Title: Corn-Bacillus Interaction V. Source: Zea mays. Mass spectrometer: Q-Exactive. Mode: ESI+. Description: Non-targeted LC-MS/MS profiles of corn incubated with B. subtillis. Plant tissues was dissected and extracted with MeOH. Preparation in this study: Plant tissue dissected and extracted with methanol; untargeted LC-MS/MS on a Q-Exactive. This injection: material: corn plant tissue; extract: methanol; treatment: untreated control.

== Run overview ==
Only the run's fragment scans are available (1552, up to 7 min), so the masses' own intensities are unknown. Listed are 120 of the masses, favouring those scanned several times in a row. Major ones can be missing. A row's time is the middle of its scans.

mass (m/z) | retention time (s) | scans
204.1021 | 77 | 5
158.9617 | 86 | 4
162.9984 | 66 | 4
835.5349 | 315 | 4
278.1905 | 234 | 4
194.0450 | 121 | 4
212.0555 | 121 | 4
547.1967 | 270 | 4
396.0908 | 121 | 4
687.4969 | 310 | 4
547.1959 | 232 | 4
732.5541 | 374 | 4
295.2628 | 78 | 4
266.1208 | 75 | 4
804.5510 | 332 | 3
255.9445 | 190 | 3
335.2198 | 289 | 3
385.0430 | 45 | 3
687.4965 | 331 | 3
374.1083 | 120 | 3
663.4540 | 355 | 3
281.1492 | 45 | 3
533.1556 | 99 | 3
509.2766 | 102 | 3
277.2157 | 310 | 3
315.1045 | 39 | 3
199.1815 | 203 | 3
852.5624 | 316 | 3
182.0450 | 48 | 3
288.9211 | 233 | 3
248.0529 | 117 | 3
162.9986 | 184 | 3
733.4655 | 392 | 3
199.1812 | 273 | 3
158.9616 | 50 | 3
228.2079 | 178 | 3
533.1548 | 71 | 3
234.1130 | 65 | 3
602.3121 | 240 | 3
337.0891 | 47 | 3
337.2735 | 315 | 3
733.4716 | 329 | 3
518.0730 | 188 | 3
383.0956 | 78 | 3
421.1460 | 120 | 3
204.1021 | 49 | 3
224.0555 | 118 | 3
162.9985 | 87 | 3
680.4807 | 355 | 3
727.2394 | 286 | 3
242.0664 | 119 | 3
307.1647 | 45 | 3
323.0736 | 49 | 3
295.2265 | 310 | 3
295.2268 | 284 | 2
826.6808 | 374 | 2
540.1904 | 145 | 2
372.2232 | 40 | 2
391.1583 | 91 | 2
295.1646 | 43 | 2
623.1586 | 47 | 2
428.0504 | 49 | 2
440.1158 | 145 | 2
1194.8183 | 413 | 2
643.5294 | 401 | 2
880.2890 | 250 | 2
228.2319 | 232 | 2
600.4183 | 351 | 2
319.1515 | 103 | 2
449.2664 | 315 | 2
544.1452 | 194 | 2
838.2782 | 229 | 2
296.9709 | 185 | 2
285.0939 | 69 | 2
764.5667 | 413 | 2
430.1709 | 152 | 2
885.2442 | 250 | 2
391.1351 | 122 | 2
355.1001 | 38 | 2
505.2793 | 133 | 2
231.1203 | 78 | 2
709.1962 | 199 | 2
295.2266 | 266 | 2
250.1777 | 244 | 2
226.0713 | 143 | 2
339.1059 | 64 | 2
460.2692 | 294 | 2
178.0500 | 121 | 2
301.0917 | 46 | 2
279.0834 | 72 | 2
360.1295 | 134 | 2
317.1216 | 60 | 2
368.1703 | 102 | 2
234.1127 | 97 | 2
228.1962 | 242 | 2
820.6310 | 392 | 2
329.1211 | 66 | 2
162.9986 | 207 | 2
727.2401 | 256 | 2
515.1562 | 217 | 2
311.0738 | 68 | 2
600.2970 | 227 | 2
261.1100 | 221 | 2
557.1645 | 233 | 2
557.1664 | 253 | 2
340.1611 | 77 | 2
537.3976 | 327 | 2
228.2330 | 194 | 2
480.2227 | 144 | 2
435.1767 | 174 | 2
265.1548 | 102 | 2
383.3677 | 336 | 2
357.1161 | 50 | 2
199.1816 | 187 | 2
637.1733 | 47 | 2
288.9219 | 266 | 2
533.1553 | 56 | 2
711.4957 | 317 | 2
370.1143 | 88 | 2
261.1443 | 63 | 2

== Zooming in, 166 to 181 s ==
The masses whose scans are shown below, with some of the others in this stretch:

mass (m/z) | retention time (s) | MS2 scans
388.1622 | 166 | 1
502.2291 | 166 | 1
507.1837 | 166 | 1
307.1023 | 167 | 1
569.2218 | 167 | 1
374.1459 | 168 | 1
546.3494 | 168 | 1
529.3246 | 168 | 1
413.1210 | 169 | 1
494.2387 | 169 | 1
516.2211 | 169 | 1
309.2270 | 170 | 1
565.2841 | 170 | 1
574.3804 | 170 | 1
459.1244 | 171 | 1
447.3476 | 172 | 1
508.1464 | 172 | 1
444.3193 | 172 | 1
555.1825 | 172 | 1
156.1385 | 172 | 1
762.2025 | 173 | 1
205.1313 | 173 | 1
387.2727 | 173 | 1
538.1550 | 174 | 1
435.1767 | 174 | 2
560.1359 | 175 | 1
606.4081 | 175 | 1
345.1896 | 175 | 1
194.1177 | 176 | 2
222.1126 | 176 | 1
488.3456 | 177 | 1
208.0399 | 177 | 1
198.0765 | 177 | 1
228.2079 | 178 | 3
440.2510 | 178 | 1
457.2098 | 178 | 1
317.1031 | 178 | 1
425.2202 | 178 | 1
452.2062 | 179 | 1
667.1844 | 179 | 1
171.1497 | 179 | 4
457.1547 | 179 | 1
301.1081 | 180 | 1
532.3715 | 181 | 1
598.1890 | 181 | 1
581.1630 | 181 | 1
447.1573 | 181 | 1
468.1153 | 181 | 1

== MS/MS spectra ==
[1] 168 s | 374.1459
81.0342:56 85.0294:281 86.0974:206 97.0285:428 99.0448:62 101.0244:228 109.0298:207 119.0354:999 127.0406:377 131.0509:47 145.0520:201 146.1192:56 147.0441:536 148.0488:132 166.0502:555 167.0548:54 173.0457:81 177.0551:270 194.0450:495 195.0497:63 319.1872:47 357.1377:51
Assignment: Best ion formula, uncertain: C16H24NO9+.
Annotated peaks:
81.0342: C5H5O+
85.0294: C4H5O2+
97.0285: C5H5O2+
99.0448: C5H7O2+
147.0441: C9H7O2+
166.0502: C8H8NO3+
177.0551: C10H9O3+
194.0450: C9H8NO4+

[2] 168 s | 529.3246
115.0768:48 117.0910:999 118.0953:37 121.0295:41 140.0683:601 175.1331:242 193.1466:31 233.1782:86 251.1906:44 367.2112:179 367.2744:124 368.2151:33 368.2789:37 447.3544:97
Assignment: Best ion formula, uncertain: C24H49O12+. This ion alone may not settle the call.
Annotated peaks:
117.0910: C6H13O2+
175.1331: C9H19O3+

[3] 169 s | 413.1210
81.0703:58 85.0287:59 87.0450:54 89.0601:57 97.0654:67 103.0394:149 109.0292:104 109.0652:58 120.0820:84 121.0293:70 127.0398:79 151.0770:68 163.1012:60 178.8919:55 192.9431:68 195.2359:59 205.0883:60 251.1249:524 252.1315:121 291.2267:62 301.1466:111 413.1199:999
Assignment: By mass alone: 127.0398 C6H7O3+, 109.0652 C7H9O+, 109.0292 C6H5O2+, 103.0394 C4H7O3+, 97.0654 C6H9O+, 89.0601 C4H9O2+, 85.0287 C4H5O2+, 81.0703 C6H9+. Formula: undetermined. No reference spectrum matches.

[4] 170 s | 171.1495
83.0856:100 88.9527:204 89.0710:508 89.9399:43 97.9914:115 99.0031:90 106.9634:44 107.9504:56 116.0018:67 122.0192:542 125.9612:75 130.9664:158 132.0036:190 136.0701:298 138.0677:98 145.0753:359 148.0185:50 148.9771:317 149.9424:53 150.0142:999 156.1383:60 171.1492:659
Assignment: Best ion formula, uncertain: C9H19N2O+. The call may need more than this one scan. Much of the strong signal is not assigned to this ion.

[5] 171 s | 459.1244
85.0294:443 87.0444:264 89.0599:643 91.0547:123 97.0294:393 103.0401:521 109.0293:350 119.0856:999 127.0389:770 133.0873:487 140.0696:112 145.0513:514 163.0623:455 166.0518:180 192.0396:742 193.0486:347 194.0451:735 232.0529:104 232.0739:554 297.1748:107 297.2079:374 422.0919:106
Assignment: By mass alone: 119.0856 C9H11+, 109.0293 C6H5O2+, 91.0547 C7H7+, 89.0599 C4H9O2+, 87.0444 C4H7O2+. Often a marker: 89.0599 (polyethylene glycol unit); isomers are possible. Formula: undetermined. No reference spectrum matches.

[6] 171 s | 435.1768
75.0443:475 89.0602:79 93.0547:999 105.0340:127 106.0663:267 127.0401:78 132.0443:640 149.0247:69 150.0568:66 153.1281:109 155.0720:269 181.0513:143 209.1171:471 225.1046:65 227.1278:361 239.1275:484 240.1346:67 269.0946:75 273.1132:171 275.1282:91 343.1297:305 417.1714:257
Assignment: C21H27N2O8+; most likely C21H26N2O8 as [M+H]+. No structure assigned. A better scan would help confirm this.
Annotated peaks:
75.0443: C3H7O2+
89.0602: C4H9O2+
93.0547: C3H9O3+
105.0340: C7H5O+
132.0443: C8H6NO+
153.1281: C10H17O+
181.0513: C12H7NO+•
209.1171: C12H17O3+
227.1278: C12H19O4+
239.1275: C13H19O4+
273.1132: C16H17O4+
275.1282: C16H19O4+
343.1297: C18H19N2O5+ (C3H8O3 lost)
Structure candidates for C21H26N2O8 [M+H]+, most likely first:
O=C(Nc1ccc(Cc2ccc(NC(=O)OCC(O)CO)cc2)cc1)OCC(O)CO (in silico) 0.15
other 0.85

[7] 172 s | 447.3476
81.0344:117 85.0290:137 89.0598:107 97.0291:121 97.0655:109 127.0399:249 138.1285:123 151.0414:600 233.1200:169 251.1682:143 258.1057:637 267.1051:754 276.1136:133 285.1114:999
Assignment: Best ion formula, uncertain: C28H47O4+. A better scan would help confirm this. Much of the strong signal is not assigned to this ion.

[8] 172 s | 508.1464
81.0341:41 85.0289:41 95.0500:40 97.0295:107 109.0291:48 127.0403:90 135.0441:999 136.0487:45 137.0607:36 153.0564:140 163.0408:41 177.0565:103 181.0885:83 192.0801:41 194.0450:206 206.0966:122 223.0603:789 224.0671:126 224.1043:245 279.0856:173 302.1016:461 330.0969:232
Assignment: Best ion formula, uncertain: C23H26NO12+.
Annotated peaks:
81.0341: C5H5O+
85.0289: C4H5O2+
109.0291: C6H5O2+
135.0441: C8H7O2+
153.0564: C11H7N+•
177.0565: C13H7N+•
192.0801: C14H10N+
194.0450: C9H8NO4+
206.0966: C15H12N+
223.0603: C11H11O5+
224.0671: C11H12O5+•
224.1043: C12H16O4+•
279.0856: C14H15O6+
302.1016: C16H16NO5+
330.0969: C17H16NO6+

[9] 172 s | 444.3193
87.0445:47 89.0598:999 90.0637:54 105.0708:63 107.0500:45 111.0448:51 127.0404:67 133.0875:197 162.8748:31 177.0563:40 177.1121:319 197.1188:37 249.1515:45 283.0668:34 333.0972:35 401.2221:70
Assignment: C20H46NO9+; most likely C20H42O9 as [M+NH4]+. No structure assigned. A better scan would help confirm this.
Annotated peaks:
87.0445: C4H7O2+
89.0598: C4H9O2+
105.0708: C8H9+
107.0500: C7H7O+
111.0448: C6H7O2+
177.1121: C8H17O4+
Structure candidates for C20H42O9 [M+NH4]+, most likely first:
CC(O)COC(C)COC(C)COC(C)COCCOCCOCCOCCO (in silico) 0.09
CC(CO)OCC(C)OCC(C)OCC(C)OCCOCCOCCOCCO (in silico) 0.07
other 0.84

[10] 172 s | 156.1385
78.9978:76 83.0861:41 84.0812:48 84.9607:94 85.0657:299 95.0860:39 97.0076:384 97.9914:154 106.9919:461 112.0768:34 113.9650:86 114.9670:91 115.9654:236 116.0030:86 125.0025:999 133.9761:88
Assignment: The ion is C9H18NO+. Possibly formed in the source. Much of the strong signal is not assigned to this ion.

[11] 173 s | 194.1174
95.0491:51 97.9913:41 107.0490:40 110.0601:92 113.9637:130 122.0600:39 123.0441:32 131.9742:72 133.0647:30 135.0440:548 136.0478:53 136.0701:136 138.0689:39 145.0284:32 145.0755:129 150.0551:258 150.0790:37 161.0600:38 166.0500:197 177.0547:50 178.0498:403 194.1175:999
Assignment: C11H16NO2+; most likely C11H15NO2 as [M+H]+. No structure assigned.

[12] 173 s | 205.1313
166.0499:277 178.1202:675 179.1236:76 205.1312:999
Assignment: Best ion formula, uncertain: C10H18N2NaO+.
Annotated peaks:
178.1202: C9H17NNaO+ (HCN lost)
205.1312: C10H18N2NaO+ precursor

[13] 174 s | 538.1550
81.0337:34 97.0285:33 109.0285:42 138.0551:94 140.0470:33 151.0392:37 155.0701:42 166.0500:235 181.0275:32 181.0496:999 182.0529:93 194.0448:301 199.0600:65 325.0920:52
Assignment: C24H28NO13+; most likely C24H27NO13 as [M+H]+. No structure assigned.
Annotated peaks:
109.0285: C6H5O2+
138.0551: C7H8NO2+
155.0701: C8H11O3+
166.0500: C8H8NO3+
181.0496: C9H9O4+
194.0448: C9H8NO4+
199.0600: C9H11O5+
325.0920: C15H17O8+

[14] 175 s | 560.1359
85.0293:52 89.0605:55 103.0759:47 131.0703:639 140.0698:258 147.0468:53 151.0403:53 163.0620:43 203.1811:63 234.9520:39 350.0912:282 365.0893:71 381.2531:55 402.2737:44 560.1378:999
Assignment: Comes out with scan 13, and together they fit one molecule, C24H27NO13, as [M+H]+ there and [M+Na]+ here. The ion is then C24H27NNaO13+.
Annotated peaks:
85.0293: C4H5O2+
89.0605: C4H9O2+
103.0759: C5H11O2+
131.0703: C6H11O3+
140.0698: C7H10NO2+
560.1378: C24H27NNaO13+ precursor

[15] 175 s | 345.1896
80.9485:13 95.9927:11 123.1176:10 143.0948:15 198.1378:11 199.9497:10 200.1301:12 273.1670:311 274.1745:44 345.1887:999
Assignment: C15H30NaO7+; most likely C15H30O7 as [M+Na]+. No structure assigned.
Annotated peaks:
273.1670: C12H26NaO5+ (C3H4O2 lost)
345.1887: C15H30NaO7+ precursor
Structure candidates for C15H30O7 [M+Na]+, most likely first:
CCCCOCCOCCOCCOCCOCCC(=O)O 0.48
CC(O)COC(C)COC(C)COC(C)COCCC(=O)O 0.08
other 0.44

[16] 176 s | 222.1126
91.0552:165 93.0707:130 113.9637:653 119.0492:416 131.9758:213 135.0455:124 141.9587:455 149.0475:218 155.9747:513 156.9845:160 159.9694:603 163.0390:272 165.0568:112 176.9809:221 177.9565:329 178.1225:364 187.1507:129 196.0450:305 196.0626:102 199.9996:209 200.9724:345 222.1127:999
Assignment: The ion is C12H16NO3+. A better scan would help confirm this. Much of the strong signal is not assigned to this ion.

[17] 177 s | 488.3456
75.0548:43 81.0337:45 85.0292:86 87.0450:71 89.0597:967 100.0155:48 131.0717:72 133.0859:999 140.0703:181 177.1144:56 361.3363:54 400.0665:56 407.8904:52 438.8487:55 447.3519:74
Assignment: C22H50NO10+; most likely C22H46O10 as [M+NH4]+. No structure assigned. A better scan would help confirm this.
Annotated peaks:
81.0337: C5H5O+
85.0292: C4H5O2+
87.0450: C4H7O2+
89.0597: C4H9O2+
133.0859: C6H13O3+
Structure candidates for C22H46O10 [M+NH4]+, most likely first:
CC(C)(C)OCCOCCOCCOCCOCCOCCOCCOCCOCCO 0.28
CCCCOCCOCCOCCOCCOCCOCCOCCOCCOCCO 0.10
CCC(C)OCCOCCOCCOCCOCCOCCOCCOCCOCCO 0.06
CC(C)COCCOCCOCCOCCOCCOCCOCCOCCOCCO 0.03
other 0.53

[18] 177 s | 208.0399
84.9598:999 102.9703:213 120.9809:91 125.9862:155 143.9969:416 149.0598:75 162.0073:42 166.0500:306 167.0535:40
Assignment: Likely calcium adduct ion: CaC7H10N3O2+. A better scan would help confirm this.

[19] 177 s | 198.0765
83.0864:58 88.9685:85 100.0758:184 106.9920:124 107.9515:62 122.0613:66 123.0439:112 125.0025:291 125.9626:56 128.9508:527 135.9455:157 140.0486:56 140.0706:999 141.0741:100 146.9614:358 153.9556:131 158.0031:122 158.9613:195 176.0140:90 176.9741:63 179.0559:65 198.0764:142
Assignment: Best ion formula, uncertain: C9H12NO4+. The call may need more than this one scan. Much of the strong signal is not assigned to this ion.

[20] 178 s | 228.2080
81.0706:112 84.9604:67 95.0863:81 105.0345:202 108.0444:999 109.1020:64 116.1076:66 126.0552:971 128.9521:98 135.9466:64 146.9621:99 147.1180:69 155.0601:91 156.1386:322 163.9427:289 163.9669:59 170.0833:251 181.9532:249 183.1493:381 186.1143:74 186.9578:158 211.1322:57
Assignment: Best ion formula, uncertain: C12H26N3O+. A better scan would help confirm this.
Annotated peaks:
81.0706: C6H9+
95.0863: C7H11+
105.0345: C7H5O+
108.0444: C6H6NO+
109.1020: C8H13+
116.1076: C6H14NO+
156.1386: C9H18NO+ (C3H8N2 lost)
183.1493: C10H19N2O+ (C2H7N lost)

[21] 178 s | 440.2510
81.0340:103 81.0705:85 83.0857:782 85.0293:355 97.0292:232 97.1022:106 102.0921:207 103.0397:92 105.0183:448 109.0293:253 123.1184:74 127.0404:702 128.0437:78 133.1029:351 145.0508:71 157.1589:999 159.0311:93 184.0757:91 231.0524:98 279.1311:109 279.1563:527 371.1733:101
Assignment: Best ion formula, uncertain: C19H38NO10+.
Annotated peaks:
81.0340: C5H5O+
81.0705: C6H9+
83.0857: C6H11+
85.0293: C4H5O2+
97.0292: C5H5O2+
97.1022: C7H13+
103.0397: C4H7O3+
105.0183: C3H5O4+
109.0293: C6H5O2+
157.1589: C10H21O+
184.0757: C12H10NO+

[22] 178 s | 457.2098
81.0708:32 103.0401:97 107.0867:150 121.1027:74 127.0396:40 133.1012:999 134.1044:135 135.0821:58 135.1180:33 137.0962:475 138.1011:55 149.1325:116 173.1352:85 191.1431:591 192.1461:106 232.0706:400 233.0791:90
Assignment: Best ion formula, uncertain: C22H33O10+. A better scan would help confirm this.
Annotated peaks:
133.1012: C10H13+
137.0962: C9H13O+
149.1325: C11H17+
191.1431: C13H19O+
Structure candidates for C22H32O10 [M+H]+, most likely first:
CC1=CC(=O)CC(C)(C)C1C=CC(C)OC1OC(COC(=O)CC(=O)O)C(O)C(O)C1O (in silico) 0.12
other 0.88

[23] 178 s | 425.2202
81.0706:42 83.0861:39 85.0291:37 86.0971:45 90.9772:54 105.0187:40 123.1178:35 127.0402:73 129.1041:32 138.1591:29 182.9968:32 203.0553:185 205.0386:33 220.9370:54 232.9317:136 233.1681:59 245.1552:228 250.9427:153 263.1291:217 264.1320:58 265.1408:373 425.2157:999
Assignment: Precursor loses C6H12O6 to 245.1552. By mass alone: 105.0187 C3H5O4+, 86.0971 C5H12N+, 85.0291 C4H5O2+, 83.0861 C6H11+, 81.0706 C6H9+. Formula: undetermined. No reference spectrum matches.

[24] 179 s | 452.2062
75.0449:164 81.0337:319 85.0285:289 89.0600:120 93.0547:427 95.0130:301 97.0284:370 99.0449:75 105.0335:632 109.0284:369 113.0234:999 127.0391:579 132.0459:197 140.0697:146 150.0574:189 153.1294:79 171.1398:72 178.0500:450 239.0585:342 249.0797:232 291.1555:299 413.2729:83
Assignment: By mass alone: 127.0391 C6H7O3+, 113.0234 C5H5O3+, 99.0449 C5H7O2+, 95.0130 C5H3O2+, 93.0547 C3H9O3+, 89.0600 C4H9O2+, 85.0285 C4H5O2+, 81.0337 C5H5O+, 75.0449 C3H7O2+. Formula: undetermined. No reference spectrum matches.

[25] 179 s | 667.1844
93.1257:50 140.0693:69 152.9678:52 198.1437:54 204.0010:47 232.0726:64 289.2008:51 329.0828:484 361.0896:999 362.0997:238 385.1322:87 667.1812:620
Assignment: C28H36NaO17+; most likely C28H36O17 as [M+Na]+. No structure assigned. Likely class: Carboxylic acids and derivatives.
Annotated peaks:
289.2008: C15H29O5+
329.0828: C12H18NaO9+
361.0896: C16H18NaO8+
362.0997: C18H18O8+•
667.1812: C28H36NaO17+ precursor

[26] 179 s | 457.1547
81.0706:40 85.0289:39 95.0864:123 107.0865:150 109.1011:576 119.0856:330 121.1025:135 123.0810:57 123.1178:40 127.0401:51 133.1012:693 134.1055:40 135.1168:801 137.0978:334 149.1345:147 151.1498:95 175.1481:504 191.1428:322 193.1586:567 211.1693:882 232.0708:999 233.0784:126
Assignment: By mass alone: 135.1168 C10H15+, 133.1012 C10H13+, 123.0810 C8H11O+, 119.0856 C9H11+, 109.1011 C8H13+, 95.0864 C7H11+. Formula: undetermined. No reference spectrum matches.

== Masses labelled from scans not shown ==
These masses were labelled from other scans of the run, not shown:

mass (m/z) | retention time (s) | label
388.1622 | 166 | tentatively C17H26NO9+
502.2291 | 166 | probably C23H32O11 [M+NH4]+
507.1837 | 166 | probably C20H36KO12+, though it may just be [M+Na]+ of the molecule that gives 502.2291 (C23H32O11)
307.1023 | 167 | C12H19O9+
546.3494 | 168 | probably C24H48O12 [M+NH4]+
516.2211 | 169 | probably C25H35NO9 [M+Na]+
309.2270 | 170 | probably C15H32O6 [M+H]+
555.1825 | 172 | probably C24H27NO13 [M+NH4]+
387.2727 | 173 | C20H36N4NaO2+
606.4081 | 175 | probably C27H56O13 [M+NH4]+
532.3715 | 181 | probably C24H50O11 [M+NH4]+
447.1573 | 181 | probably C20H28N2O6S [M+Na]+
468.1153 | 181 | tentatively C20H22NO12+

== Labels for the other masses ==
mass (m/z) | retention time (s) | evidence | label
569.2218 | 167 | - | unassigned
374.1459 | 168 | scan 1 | tentatively C16H24NO9+
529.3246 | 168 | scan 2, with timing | probably [M+H]+ of the molecule that gives 546.3494 (C24H48O12)
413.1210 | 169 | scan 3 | unassigned
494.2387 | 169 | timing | probably [M+H]+ of the molecule that gives 516.2211 (C25H35NO9)
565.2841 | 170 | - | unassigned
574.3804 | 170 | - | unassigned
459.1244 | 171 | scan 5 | unassigned
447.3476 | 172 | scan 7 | tentatively C28H47O4+ (the spectrum may be mixed)
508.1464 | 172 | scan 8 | tentatively C23H26NO12+
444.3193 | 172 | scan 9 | probably C20H42O9 [M+NH4]+
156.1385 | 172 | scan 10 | probably C9H18NO+ (the spectrum may be mixed)
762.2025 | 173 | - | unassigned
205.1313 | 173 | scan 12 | tentatively C10H18N2NaO+
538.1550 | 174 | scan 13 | probably C24H27NO13 [M+H]+
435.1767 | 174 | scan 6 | probably C21H26N2O8 [M+H]+
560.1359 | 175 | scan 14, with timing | probably [M+Na]+ of the molecule that gives 538.1550 (C24H27NO13)
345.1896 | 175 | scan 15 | probably C15H30O7 [M+Na]+
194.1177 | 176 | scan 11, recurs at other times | probably C11H15NO2 [M+H]+ (perhaps background, or a peak's tail)
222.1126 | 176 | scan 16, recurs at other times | probably C12H16NO3+ (the spectrum may be mixed) (perhaps background, or a peak's tail)
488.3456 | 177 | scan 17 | probably C22H46O10 [M+NH4]+
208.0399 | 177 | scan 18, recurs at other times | probably a calcium adduct ion (perhaps background, or a peak's tail)
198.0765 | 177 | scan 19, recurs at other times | tentatively C9H12NO4+ (the spectrum may be mixed) (perhaps background, or a peak's tail)
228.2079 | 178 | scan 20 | tentatively C12H26N3O+
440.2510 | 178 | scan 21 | tentatively C19H38NO10+
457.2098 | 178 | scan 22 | tentatively C22H33O10+
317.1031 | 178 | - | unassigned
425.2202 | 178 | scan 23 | unassigned
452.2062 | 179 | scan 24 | unassigned
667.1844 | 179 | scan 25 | probably C28H36O17 [M+Na]+
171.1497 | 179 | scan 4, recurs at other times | tentatively C9H19N2O+ (the spectrum may be mixed) (perhaps background, or a peak's tail)
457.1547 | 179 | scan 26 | unassigned
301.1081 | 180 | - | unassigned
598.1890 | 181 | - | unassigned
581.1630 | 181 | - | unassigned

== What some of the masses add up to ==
- At 168 s, 2 masses probably come from one molecule, C24H48O12: 546.3494 [M+NH4]+ and 529.3246 [M+H]+.
- At 169 s, 2 masses probably come from one molecule, C25H35NO9: 516.2211 [M+Na]+ and 494.2387 [M+H]+.
- At 174 s, 2 masses probably come from one molecule, C24H27NO13: 538.1550 [M+H]+ and 560.1359 [M+Na]+.